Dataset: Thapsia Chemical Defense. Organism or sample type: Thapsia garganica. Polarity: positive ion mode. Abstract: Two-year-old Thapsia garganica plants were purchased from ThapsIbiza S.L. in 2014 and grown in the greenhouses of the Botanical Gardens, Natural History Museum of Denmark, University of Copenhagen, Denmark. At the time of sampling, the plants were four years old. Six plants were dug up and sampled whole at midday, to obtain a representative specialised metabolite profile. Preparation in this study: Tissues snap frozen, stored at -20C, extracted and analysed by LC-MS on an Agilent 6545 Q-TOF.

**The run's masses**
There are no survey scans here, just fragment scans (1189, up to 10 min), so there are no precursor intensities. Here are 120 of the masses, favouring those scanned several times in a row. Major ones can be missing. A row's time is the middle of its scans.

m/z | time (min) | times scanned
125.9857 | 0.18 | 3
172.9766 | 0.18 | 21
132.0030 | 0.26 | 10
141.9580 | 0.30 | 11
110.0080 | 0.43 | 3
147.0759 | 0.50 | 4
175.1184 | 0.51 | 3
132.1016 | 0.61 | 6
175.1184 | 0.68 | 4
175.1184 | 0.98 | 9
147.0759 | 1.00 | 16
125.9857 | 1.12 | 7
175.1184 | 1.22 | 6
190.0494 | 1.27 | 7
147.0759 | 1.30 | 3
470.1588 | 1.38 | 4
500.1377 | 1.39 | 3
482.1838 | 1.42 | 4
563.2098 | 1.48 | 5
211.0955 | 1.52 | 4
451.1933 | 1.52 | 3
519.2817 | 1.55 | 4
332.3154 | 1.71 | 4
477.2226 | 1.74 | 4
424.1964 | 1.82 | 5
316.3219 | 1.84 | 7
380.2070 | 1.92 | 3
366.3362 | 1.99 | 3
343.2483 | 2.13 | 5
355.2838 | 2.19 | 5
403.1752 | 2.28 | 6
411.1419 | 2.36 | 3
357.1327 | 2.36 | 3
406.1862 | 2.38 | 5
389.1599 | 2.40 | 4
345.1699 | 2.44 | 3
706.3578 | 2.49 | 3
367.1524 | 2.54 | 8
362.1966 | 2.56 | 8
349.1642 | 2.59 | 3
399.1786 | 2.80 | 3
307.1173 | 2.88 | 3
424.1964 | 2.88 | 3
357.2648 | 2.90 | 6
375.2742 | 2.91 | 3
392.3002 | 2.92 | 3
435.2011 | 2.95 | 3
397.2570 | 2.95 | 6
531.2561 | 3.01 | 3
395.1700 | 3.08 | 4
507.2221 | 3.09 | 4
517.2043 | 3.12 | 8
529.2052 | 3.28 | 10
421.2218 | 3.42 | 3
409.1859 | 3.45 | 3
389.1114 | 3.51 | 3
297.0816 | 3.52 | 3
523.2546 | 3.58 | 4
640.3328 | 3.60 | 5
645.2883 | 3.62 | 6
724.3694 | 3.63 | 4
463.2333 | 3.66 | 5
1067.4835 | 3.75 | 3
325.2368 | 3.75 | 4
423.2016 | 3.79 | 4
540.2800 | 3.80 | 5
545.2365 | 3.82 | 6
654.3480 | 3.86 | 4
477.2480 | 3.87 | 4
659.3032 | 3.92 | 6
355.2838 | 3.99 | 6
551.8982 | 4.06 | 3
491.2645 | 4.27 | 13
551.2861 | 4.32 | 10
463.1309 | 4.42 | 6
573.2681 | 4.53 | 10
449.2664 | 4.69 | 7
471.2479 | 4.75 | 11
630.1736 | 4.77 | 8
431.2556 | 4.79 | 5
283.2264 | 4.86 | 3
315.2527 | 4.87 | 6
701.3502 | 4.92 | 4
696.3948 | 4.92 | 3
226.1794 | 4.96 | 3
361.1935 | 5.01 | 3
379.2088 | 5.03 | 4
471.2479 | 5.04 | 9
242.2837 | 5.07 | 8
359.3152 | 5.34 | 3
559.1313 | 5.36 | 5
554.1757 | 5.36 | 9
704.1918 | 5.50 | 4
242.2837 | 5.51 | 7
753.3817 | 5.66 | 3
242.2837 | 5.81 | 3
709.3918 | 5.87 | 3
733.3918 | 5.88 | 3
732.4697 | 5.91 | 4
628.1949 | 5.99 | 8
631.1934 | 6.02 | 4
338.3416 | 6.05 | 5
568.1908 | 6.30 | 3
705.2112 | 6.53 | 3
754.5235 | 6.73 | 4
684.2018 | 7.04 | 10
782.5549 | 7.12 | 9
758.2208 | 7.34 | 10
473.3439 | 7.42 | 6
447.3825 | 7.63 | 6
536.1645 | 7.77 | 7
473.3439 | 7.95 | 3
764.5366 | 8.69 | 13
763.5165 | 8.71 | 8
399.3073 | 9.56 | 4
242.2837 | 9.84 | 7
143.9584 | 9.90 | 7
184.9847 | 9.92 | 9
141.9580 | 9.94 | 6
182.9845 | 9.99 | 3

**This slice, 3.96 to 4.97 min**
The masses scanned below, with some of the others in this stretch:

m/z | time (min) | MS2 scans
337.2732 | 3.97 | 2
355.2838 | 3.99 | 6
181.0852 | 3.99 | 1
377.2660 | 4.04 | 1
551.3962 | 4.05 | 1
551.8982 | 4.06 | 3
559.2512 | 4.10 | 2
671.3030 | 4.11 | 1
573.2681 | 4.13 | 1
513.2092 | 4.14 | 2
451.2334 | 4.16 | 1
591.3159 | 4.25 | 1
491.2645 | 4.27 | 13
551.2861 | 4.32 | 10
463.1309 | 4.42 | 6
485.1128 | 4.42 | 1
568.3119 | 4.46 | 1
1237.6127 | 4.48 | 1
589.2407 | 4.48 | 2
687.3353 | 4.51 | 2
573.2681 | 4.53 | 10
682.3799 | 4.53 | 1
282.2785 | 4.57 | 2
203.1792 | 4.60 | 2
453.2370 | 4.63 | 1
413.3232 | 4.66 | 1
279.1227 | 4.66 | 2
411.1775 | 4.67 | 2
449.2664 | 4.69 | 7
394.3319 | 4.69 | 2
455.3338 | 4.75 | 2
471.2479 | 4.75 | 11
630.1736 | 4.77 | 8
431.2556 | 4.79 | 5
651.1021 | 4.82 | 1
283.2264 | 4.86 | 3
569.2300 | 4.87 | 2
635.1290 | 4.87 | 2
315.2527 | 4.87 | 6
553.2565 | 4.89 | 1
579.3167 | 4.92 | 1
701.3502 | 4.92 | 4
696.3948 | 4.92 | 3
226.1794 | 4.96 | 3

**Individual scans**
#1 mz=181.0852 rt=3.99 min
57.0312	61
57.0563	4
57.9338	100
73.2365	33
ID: Ion formula probably C10H13O3+. Much of the strong signal is not assigned to this ion.

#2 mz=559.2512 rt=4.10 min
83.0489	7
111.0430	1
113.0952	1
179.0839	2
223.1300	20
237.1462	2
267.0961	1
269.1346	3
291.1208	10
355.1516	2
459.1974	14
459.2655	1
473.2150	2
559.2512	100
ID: Likely formula C28H40O10 ([M+Na]+, ion C28H40NaO10+).
Structure candidates for C28H40O10 [M+Na]+, most likely first:
  16% CC=C(C)C(=O)OC(c1cc(OC)c2c(c1)OCO2)C(C)OC(=O)C(C)(O)C(C)OC(=O)CCCCCC (in silico)
  84% none of these
Peaks:
  83.0489 C5H7O+
  111.0430 C6H7O2+
  113.0952 C7H13O+
  179.0839 C14H11+
  223.1300 C11H20NaO3+
  269.1346 C12H22NaO5+
  559.2512 C28H40NaO10+ (precursor)

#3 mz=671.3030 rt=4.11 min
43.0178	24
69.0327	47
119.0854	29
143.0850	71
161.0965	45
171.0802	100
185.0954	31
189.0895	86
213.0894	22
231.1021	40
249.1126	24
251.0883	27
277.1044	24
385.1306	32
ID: Low-mass fragments fit 143.0850 C11H11+, 119.0854 C9H11+, 43.0178 C2H3O+. No formula scored well. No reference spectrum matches.

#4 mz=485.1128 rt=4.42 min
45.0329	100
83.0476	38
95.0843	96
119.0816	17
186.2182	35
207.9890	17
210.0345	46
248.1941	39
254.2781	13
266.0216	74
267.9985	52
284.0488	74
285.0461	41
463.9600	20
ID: Ion formula probably C23H21F3N2NaO3S+. This ion alone may not settle the call.
Peaks:
  45.0329 C2H5O+
  95.0843 C7H11+
  119.0816 C4H11N2O2+

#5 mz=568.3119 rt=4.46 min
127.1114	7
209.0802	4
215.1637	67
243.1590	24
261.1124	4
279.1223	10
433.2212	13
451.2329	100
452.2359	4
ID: Ion formula probably C29H46NO10+.
Peaks:
  127.1114 C8H15O+
  209.0802 C11H13O4+
  215.1637 C12H23O3+
  243.1590 C13H23O4+
  279.1223 C15H19O5+
  433.2212 C24H33O7+

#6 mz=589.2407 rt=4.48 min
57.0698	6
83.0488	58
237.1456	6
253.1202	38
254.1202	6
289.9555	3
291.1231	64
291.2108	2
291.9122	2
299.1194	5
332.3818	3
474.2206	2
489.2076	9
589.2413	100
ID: [M+K]+ of C29H42O10; best candidate, uncertain: Neohelmanthicin B, CC=C(C)C(=O)OC(c1cc(OC)c2c(c1)OCO2)C(C)OC(=O)C(C)(O)C(C)OC(=O)CCCCCCC.
Structure candidates for C29H42O10 [M+K]+, most likely first:
  53% Neohelmanthicin B, CC=C(C)C(=O)OC(c1cc(OC)c2c(c1)OCO2)C(C)OC(=O)C(C)(O)C(C)OC(=O)CCCCCCC
  47% none of these
Peaks:
  57.0698 C4H9+
  83.0488 C5H7O+
  291.1231 C16H19O5+
  299.1194 C20H20K+
  589.2413 C29H42KO10+ (precursor)

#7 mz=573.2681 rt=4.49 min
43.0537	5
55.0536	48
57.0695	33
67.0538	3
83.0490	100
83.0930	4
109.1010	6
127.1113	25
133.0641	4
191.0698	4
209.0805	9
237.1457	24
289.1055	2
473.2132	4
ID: Comes out with scan 6, and together they fit one molecule, C29H42O10, as [M+K]+ there and [M+Na]+ here. Likely Neohelmanthicin B, CC=C(C)C(=O)OC(c1cc(OC)c2c(c1)OCO2)C(C)OC(=O)C(C)(O)C(C)OC(=O)CCCCCCC (C29H42O10, [M+Na]+).
Structure candidates for C29H42O10 [M+Na]+, most likely first:
  77% Neohelmanthicin B, CC=C(C)C(=O)OC(c1cc(OC)c2c(c1)OCO2)C(C)OC(=O)C(C)(O)C(C)OC(=O)CCCCCCC
  23% none of these
Peaks:
  43.0537 C3H7+
  55.0536 C4H7+
  57.0695 C4H9+
  83.0490 C5H7O+ (piece *C(=O)C(C)=CC)
  109.1010 C8H13+
  127.1113 C8H15O+ (piece *C(=O)CCCCCCC)
  191.0698 C11H11O3+
  209.0805 C11H13O4+
  237.1457 C12H22NaO3+

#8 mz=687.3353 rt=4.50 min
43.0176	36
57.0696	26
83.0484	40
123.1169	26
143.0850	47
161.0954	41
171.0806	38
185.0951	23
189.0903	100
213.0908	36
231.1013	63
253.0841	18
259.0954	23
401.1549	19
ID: Ion formula probably C35H52NaO12+. A better scan would help confirm this.
Peaks:
  43.0176 C2H3O+
  57.0696 C4H9+
  83.0484 C5H7O+
  123.1169 C9H15+
  143.0850 C11H11+
  161.0954 C11H13O+
  171.0806 C12H11O+
  185.0951 C13H13O+
  189.0903 C12H13O2+
  213.0908 C14H13O2+
  231.1013 C14H15O3+
  253.0841 C16H13O3+
  259.0954 C15H15O4+
  401.1549 C20H26NaO7+

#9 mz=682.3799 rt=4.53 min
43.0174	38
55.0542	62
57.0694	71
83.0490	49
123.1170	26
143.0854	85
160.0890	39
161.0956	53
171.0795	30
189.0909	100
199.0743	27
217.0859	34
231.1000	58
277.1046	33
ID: Tentatively CC=C(C)C(=O)OC1C(C)=C2C(C1OC(=O)CCCCCCC)C(C)(OC(C)=O)CC(OC(=O)C(C)CC)C1(O)C2OC(=O)C1(C)O or a related isomer (C35H52O12, [M+NH4]+). Class: Carboxylic acids and derivatives.
Structure candidates for C35H52O12 [M+NH4]+, most likely first:
  7% CC=C(C)C(=O)OC1C(C)=C2C(C1OC(=O)CCCCCCC)C(C)(OC(C)=O)CC(OC(=O)C(C)CC)C1(O)C2OC(=O)C1(C)O
  4% CC=C(C)C(=O)OC1C(C)=C2C(C1OC(=O)CCCC(C)CC)C(C)(OC(C)=O)CC(OC(=O)C(C)CC)C1(O)C2OC(=O)C1(C)O
  89% none of these
Peaks:
  43.0174 C2H3O+
  55.0542 C4H7+
  57.0694 C4H9+
  83.0490 C5H7O+
  123.1170 C9H15+
  143.0854 C11H11+
  161.0956 C11H13O+
  171.0795 C12H11O+
  189.0909 C12H13O2+
  199.0743 C13H11O2+
  217.0859 C13H13O3+
  231.1000 C14H15O3+
  277.1046 C15H17O5+

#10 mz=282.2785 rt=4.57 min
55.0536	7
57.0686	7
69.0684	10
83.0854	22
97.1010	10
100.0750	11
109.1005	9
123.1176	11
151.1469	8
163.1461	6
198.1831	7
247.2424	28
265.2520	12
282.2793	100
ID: Probably FA 18:1 amide, C18H35NO, as [M+H]+.
Peaks:
  55.0536 C4H7+
  83.0854 C6H11+
  97.1010 C7H13+
  100.0750 C5H10NO+
  109.1005 C8H13+
  151.1469 C11H19+
  247.2424 C18H31+ (H2O + NH3 lost)
  265.2520 C18H33O+ (NH3 lost)
  282.2793 C18H36NO+ (precursor)

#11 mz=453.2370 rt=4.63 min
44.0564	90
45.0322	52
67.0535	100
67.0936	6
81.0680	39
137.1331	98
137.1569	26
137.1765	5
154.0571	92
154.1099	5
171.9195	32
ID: Ion formula probably C22H39NaO6P+. This ion alone may not settle the call.

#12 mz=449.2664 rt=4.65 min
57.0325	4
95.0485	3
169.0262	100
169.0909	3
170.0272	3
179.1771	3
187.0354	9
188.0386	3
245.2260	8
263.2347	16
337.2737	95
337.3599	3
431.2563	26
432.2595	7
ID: Tentatively CCCCCC=CCC=CCCCCCCCC(=O)OCC(O)COP(=O)(O)OC or a related isomer (C22H41O7P, [M+H]+). Class: Glycerophospholipids.
Structure candidates for C22H41O7P [M+H]+, most likely first:
  43% CCCCCC=CCC=CCCCCCCCC(=O)OCC(O)COP(=O)(O)OC
  5% CCCCCC=CCC=CCCCCCCCC(=O)OC(CO)COP(=O)(O)OC (in silico)
  52% none of these
Peaks:
  169.0262 C4H10O5P+
  187.0354 C4H12O6P+
  245.2260 C18H29+
  263.2347 C18H31O+
  337.2737 C21H37O3+
  431.2563 C22H40O6P+ (H2O lost)

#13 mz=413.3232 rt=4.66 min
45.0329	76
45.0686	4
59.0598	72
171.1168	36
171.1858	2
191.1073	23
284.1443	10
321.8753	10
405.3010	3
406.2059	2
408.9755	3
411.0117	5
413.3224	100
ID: Ion formula probably C22H46NaO5+. A better scan would help confirm this.

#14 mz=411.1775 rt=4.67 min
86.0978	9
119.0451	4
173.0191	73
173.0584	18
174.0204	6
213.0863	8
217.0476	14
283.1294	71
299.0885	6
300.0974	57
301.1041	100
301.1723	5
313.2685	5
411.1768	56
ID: Likely formula C22H28O6 ([M+Na]+, ion C22H28NaO6+).
Peaks:
  173.0584 C11H9O2+
  217.0476 C12H9O4+
  283.1294 C16H20NaO3+
  411.1768 C22H28NaO6+ (precursor)

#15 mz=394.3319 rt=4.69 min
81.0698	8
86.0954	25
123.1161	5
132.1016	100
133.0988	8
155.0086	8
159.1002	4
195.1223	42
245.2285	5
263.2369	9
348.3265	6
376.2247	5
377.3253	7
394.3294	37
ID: A weak lead: FA 18:2 amide of leucine, C24H43NO3, [M+H]+.
Peaks:
  81.0698 C6H9+
  86.0954 C5H12N+
  123.1161 C9H15+
  132.1016 C6H14NO2+
  159.1002 C8H15O3+
  263.2369 C18H31O+
  348.3265 C23H42NO+ (CH2O2 lost)
  394.3294 C24H44NO3+ (precursor)

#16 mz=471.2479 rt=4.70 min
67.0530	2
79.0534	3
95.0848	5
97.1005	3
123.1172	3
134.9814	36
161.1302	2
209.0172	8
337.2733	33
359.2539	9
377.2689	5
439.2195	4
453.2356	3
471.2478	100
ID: Appears at about the same time as scan 12, and together they fit one molecule, C22H41O7P, as [M+H]+ there and [M+Na]+ here. Tentatively CCCCCC=CCC=CCCCCCCCC(=O)OCC(O)COP(=O)(O)OC or a related isomer (C22H41O7P, [M+Na]+). Class: Glycerophospholipids.
Structure candidates for C22H41O7P [M+Na]+, most likely first:
  35% CCCCCC=CCC=CCCCCCCCC(=O)OCC(O)COP(=O)(O)OC
  6% CCCCCC=CCC=CCCCCCCCC(=O)OC(CO)COP(=O)(O)OC (in silico)
  59% none of these
Peaks:
  67.0530 C5H7+
  79.0534 C6H7+
  95.0848 C7H11+
  97.1005 C7H13+
  123.1172 C9H15+
  134.9814 CH5NaO4P+
  209.0172 C4H11NaO6P+
  337.2733 C21H37O3+
  359.2539 C21H36NaO3+
  439.2195 C21H37NaO6P+ (CH4O lost)
  453.2356 C22H39NaO6P+ (H2O lost)
  471.2478 C22H41NaO7P+ (precursor)

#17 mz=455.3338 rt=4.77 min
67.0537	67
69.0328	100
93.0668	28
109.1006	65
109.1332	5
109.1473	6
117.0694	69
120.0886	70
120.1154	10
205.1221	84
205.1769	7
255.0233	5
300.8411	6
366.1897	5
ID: Low-mass fragments fit 117.0694 C9H9+, 109.1006 C8H13+, 67.0537 C5H7+. No formula scored well. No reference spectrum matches.

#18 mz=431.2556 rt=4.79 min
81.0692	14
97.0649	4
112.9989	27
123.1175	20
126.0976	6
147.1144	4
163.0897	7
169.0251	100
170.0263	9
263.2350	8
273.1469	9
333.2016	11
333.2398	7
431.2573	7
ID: Ion formula probably C22H40O6P+. This ion alone may not settle the call.
Peaks:
  81.0692 C6H9+
  112.9989 CH6O4P+
  169.0251 C4H10O5P+
  263.2350 C18H31O+
  333.2398 C21H33O3+
  431.2573 C22H40O6P+ (precursor)

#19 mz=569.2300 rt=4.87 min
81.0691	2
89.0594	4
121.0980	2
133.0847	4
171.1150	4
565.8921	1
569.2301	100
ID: Likely formula C33H38O6 ([M+K]+, ion C33H38KO6+). This ion alone may not settle the call.
Peaks:
  81.0691 C6H9+
  569.2301 C33H38KO6+ (precursor)

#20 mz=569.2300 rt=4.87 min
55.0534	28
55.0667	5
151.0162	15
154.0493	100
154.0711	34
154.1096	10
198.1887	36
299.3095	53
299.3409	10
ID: Ion formula probably C33H38KO6+. This ion alone may not settle the call. Much of the strong signal is not assigned to this ion.

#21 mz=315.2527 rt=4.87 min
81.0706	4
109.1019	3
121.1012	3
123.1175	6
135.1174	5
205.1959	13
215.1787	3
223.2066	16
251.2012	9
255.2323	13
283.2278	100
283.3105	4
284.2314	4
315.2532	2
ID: Composition C18H35O4+; not identified further. A better scan would help confirm this.

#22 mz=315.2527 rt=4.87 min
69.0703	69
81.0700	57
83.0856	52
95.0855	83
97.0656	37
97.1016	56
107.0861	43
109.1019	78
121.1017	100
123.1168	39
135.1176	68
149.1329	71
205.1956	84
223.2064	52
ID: Composition C18H35O4+; not identified further.

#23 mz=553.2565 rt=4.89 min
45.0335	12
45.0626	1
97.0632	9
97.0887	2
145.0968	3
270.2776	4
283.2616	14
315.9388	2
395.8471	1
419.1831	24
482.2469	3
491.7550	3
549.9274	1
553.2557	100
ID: Appears at about the same time as scan 19, and together they fit one molecule, C33H38O6, as [M+K]+ there and [M+Na]+ here. The ion is then C33H38NaO6+.
Peaks:
  45.0335 C2H5O+
  553.2557 C33H38NaO6+ (precursor)

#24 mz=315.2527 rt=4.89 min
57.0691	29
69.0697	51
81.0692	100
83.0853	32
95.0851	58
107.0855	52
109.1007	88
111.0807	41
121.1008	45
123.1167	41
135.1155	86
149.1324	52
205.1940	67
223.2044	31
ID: Likely formula C18H34O4 ([M+H]+, ion C18H35O4+). Class: Glycerolipids.
Peaks:
  57.0691 C4H9+
  69.0697 C5H9+
  81.0692 C6H9+
  83.0853 C6H11+
  95.0851 C7H11+
  107.0855 C8H11+
  109.1007 C8H13+
  111.0807 C7H11O+
  121.1008 C9H13+
  123.1167 C9H15+
  135.1155 C10H15+
  149.1324 C11H17+
  205.1940 C15H25+
  223.2044 C15H27O+ (C3H8O3 lost)

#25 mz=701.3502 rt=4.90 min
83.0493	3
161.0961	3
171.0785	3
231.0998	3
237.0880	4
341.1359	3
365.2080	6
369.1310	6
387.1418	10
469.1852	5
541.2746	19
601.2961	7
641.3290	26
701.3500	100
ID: Likely formula C36H54O12 ([M+Na]+, ion C36H54NaO12+).
Structure candidates for C36H54O12 [M+Na]+, most likely first:
  11% CC=C(C)C(=O)OC1C(C)=C2C(C1OC(=O)CCCCCCCCC)C(C)(OC(C)=O)CC(OC(=O)CCC)C1(O)C2OC(=O)C1(C)O (in silico)
  9% CC=C(C)C(=O)OC1C(C)=C2C(C1OC(=O)CCCCCCC)C(C)(OC(=O)CCC)CC(OC(=O)CCC)C1(O)C2OC(=O)C1(C)O
  6% CC=C(C)C(=O)OC1C(C)=C2C(C1OC(=O)CCCCC(C)CC)C(C)(OC(C)=O)CC(OC(=O)C(C)CC)C1(O)C2OC(=O)C1(C)O
  74% none of these
Peaks:
  83.0493 C5H7O+
  161.0961 C11H13O+
  231.0998 C14H15O3+
  237.0880 C14H14NaO2+
  701.3500 C36H54NaO12+ (precursor)

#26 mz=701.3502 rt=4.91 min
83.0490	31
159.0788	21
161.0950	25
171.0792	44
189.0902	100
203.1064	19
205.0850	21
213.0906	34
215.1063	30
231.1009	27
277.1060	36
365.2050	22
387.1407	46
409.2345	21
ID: Low-mass fragments fit 83.0490 C5H7O+. No formula scored well. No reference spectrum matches.

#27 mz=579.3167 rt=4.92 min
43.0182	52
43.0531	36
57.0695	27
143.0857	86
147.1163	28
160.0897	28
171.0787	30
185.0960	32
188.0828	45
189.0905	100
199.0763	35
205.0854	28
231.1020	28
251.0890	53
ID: Low-mass fragments fit 147.1163 C11H15+, 143.0857 C11H11+, 57.0695 C4H9+, 43.0531 C3H7+, 43.0182 C2H3O+. No formula scored well. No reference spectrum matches.

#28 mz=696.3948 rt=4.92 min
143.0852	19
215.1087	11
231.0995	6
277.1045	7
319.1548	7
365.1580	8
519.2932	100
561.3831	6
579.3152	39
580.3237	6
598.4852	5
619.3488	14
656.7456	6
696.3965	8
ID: Appears at about the same time as scan 25, and the two masses fit one molecule, C36H54O12, as [M+Na]+ there and [M+NH4]+ here. Tentatively CC=C(C)C(=O)OC1C(C)=C2C(C1OC(=O)CCCCCCC)C(C)(OC(=O)CCC)CC(OC(=O)CCC)C1(O)C2OC(=O)C1(C)O or a related isomer (C36H54O12, [M+NH4]+).
Structure candidates for C36H54O12 [M+NH4]+, most likely first:
  8% CC=C(C)C(=O)OC1C(C)=C2C(C1OC(=O)CCCCCCC)C(C)(OC(=O)CCC)CC(OC(=O)CCC)C1(O)C2OC(=O)C1(C)O
  5% CC=C(C)C(=O)OC1C(C)=C2C(C1OC(=O)CCCCCCCCC)C(C)(OC(C)=O)CC(OC(=O)CCC)C1(O)C2OC(=O)C1(C)O (in silico)
  3% CC=C(C)C(=O)OC1C(C)=C2C(C1OC(=O)CCCCC(C)CC)C(C)(OC(C)=O)CC(OC(=O)C(C)CC)C1(O)C2OC(=O)C1(C)O
  84% none of these
Peaks:
  143.0852 C11H11+
  231.0995 C14H15O3+
  277.1045 C15H17O5+
  365.1580 C19H25O7+
  519.2932 C29H43O8+
  579.3152 C31H47O10+
  580.3237 C34H46NO7+
  619.3488 C34H51O10+ (C2H7NO2 lost)
  696.3965 C36H58NO12+ (precursor)

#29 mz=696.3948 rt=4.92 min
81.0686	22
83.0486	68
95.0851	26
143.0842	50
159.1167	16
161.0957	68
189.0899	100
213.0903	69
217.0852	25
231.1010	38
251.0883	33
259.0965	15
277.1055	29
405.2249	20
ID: Elutes with scan 25, and the two masses fit one molecule, C36H54O12, as [M+Na]+ there and [M+NH4]+ here. That would make the ion C36H58NO12+.
Structure candidates for C36H54O12 [M+NH4]+, most likely first:
  14% CC=C(C)C(=O)OC1C(C)=C2C(C1OC(=O)CCCCCCC)C(C)(OC(=O)CCC)CC(OC(=O)CCC)C1(O)C2OC(=O)C1(C)O
  4% CC=C(C)C(=O)OC1C(C)=C2C(C1OC(=O)CCCCCCC)C(C)(OC(C)=O)CC(O)C1(OC(=O)CCCCC)C2OC(=O)C1(C)O
  3% COC(C)(C)C=CC(O)C(C)(O)C1C(O)CC2(C)C3CCc4c(cc(OC5OC(CO)C(O)C(O)C5O)c(O)c4C)C3(C)C(=O)CC12C
  3% CC=C(C)C(=O)OC1C(C)=C2C(C1OC(=O)CCCCC(C)CC)C(C)(OC(C)=O)CC(OC(=O)C(C)CC)C1(O)C2OC(=O)C1(C)O
  76% none of these
Peaks:
  81.0686 C6H9+
  83.0486 C5H7O+
  95.0851 C7H11+
  143.0842 C11H11+
  159.1167 C12H15+
  161.0957 C11H13O+
  189.0899 C12H13O2+
  213.0903 C14H13O2+
  217.0852 C13H13O3+
  231.1010 C14H15O3+
  259.0965 C15H15O4+
  277.1055 C15H17O5+
  405.2249 C23H33O6+

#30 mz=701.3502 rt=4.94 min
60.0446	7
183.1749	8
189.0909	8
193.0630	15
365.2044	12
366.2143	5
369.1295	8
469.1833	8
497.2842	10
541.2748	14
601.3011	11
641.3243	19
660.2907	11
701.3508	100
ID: Comes out with scan 28, and the two masses fit one molecule, C36H54O12, as [M+NH4]+ there and [M+Na]+ here. The ion is then C36H54NaO12+.
Peaks:
  189.0909 C12H13O2+
  193.0630 C14H9O+
  366.2143 C22H31NaO3+•
  469.1833 C24H30NaO8+
  497.2842 C28H42NaO6+
  601.3011 C33H45O10+
  641.3243 C34H50NaO10+ (C2H4O2 lost)
  701.3508 C36H54NaO12+ (precursor)

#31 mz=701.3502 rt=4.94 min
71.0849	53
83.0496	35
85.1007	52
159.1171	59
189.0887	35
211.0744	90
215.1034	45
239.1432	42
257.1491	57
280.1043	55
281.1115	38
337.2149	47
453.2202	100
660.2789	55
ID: Appears at about the same time as scan 28, and the two masses fit one molecule, C36H54O12, as [M+NH4]+ there and [M+Na]+ here. That would make the ion C36H54NaO12+.
Peaks:
  71.0849 C5H11+
  83.0496 C5H7O+
  85.1007 C6H13+
  159.1171 C12H15+
  189.0887 C10H14NaO2+
  211.0744 C14H11O2+
  215.1034 C12H16NaO2+
  239.1432 C17H19O+
  257.1491 C15H22NaO2+
  280.1043 C16H17NaO3+•
  337.2149 C23H29O2+
  453.2202 C25H34NaO6+

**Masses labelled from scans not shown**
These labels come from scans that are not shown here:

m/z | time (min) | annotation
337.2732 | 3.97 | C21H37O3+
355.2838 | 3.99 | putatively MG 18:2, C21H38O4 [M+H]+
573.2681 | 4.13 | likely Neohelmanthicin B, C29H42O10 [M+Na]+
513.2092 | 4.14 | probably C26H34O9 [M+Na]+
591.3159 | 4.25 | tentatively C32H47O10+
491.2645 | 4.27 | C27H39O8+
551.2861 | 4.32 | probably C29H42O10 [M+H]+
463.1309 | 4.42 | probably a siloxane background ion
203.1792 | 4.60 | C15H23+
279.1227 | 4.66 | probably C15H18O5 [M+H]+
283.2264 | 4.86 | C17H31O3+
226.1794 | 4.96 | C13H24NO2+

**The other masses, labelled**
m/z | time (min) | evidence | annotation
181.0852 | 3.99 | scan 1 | tentatively C10H13O3+ (the spectrum may be mixed)
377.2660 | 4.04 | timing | probably [M+Na]+ of the molecule that gives 355.2838 (putatively MG 18:2)
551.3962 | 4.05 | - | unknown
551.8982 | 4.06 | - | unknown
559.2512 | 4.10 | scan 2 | probably C28H40O10 [M+Na]+
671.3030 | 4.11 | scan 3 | unknown
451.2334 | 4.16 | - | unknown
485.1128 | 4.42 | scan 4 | tentatively C23H21F3N2NaO3S+
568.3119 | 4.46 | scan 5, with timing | probably [M+NH4]+ of the molecule that gives 573.2681 (likely Neohelmanthicin B)
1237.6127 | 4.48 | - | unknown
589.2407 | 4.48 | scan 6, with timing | probably [M+K]+ of the molecule that gives 573.2681 (likely Neohelmanthicin B)
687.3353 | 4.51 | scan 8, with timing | probably [M+Na]+ of the molecule that gives 682.3799 (C35H52O12)
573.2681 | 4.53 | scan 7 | likely Neohelmanthicin B, C29H42O10 [M+Na]+
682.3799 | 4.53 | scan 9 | tentatively CC=C(C)C(=O)OC1C(C)=C2C(C1OC(=O)CCCCCCC)C(C)(OC(C)=O)CC(OC(=O)C(C)CC)C1(O)C2OC(=O)C1(C)O or an isomer, C35H52O12 [M+NH4]+
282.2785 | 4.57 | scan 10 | likely FA 18:1 amide, C18H35NO [M+H]+, usually a lab contaminant
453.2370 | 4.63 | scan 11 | tentatively C22H39NaO6P+
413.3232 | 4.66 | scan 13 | tentatively C22H46NaO5+
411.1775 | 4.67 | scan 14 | probably C22H28O6 [M+Na]+
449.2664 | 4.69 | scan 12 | tentatively CCCCCC=CCC=CCCCCCCCC(=O)OCC(O)COP(=O)(O)OC or an isomer, C22H41O7P [M+H]+
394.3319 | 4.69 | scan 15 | tentatively FA 18:2 amide of leucine, C24H43NO3 [M+H]+
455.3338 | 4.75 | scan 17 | unknown
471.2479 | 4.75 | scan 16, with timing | probably [M+Na]+ of the molecule that gives 449.2664 (tentatively CCCCCC=CCC=CCCCCCCCC(=O)OCC(O)COP(=O)(O)OC or an isomer)
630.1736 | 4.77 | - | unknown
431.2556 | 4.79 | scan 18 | tentatively C22H40O6P+
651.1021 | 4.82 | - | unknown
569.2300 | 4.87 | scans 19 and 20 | probably C33H38O6 [M+K]+
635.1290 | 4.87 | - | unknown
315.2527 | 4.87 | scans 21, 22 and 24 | probably C18H34O4 [M+H]+
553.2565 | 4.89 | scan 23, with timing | probably [M+Na]+ of the molecule that gives 569.2300 (C33H38O6)
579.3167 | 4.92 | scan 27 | unknown
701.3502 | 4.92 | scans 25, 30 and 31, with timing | probably [M+Na]+ of the molecule that gives 696.3948 (C36H54O12)
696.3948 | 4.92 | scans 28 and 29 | tentatively CC=C(C)C(=O)OC1C(C)=C2C(C1OC(=O)CCCCCCC)C(C)(OC(=O)CCC)CC(OC(=O)CCC)C1(O)C2OC(=O)C1(C)O or an isomer, C36H54O12 [M+NH4]+

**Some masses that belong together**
- At 3.99 min, 2 masses probably come from one molecule, putatively MG 18:2 (C21H38O4): 355.2838 [M+H]+ and 377.2660 [M+Na]+.
- At 4.53 min, 3 masses probably come from one molecule, likely Neohelmanthicin B (C29H42O10): 573.2681 [M+Na]+, 568.3119 [M+NH4]+ and 589.2407 [M+K]+.
- At 4.53 min, 2 masses probably come from one molecule, tentatively CC=C(C)C(=O)OC1C(C)=C2C(C1OC(=O)CCCCCCC)C(C)(OC(C)=O)CC(OC(=O)C(C)CC)C1(O)C2OC(=O)C1(C)O or an isomer (C35H52O12): 682.3799 [M+NH4]+ and 687.3353 [M+Na]+.
- At 4.69 min, 2 masses probably come from one molecule, tentatively CCCCCC=CCC=CCCCCCCCC(=O)OCC(O)COP(=O)(O)OC or an isomer (C22H41O7P): 449.2664 [M+H]+ and 471.2479 [M+Na]+.
- At 4.87 min, 2 masses probably come from one molecule, C33H38O6: 569.2300 [M+K]+ and 553.2565 [M+Na]+.
- At 4.92 min, 2 masses probably come from one molecule, tentatively CC=C(C)C(=O)OC1C(C)=C2C(C1OC(=O)CCCCCCC)C(C)(OC(=O)CCC)CC(OC(=O)CCC)C1(O)C2OC(=O)C1(C)O or an isomer (C36H54O12): 696.3948 [M+NH4]+ and 701.3502 [M+Na]+.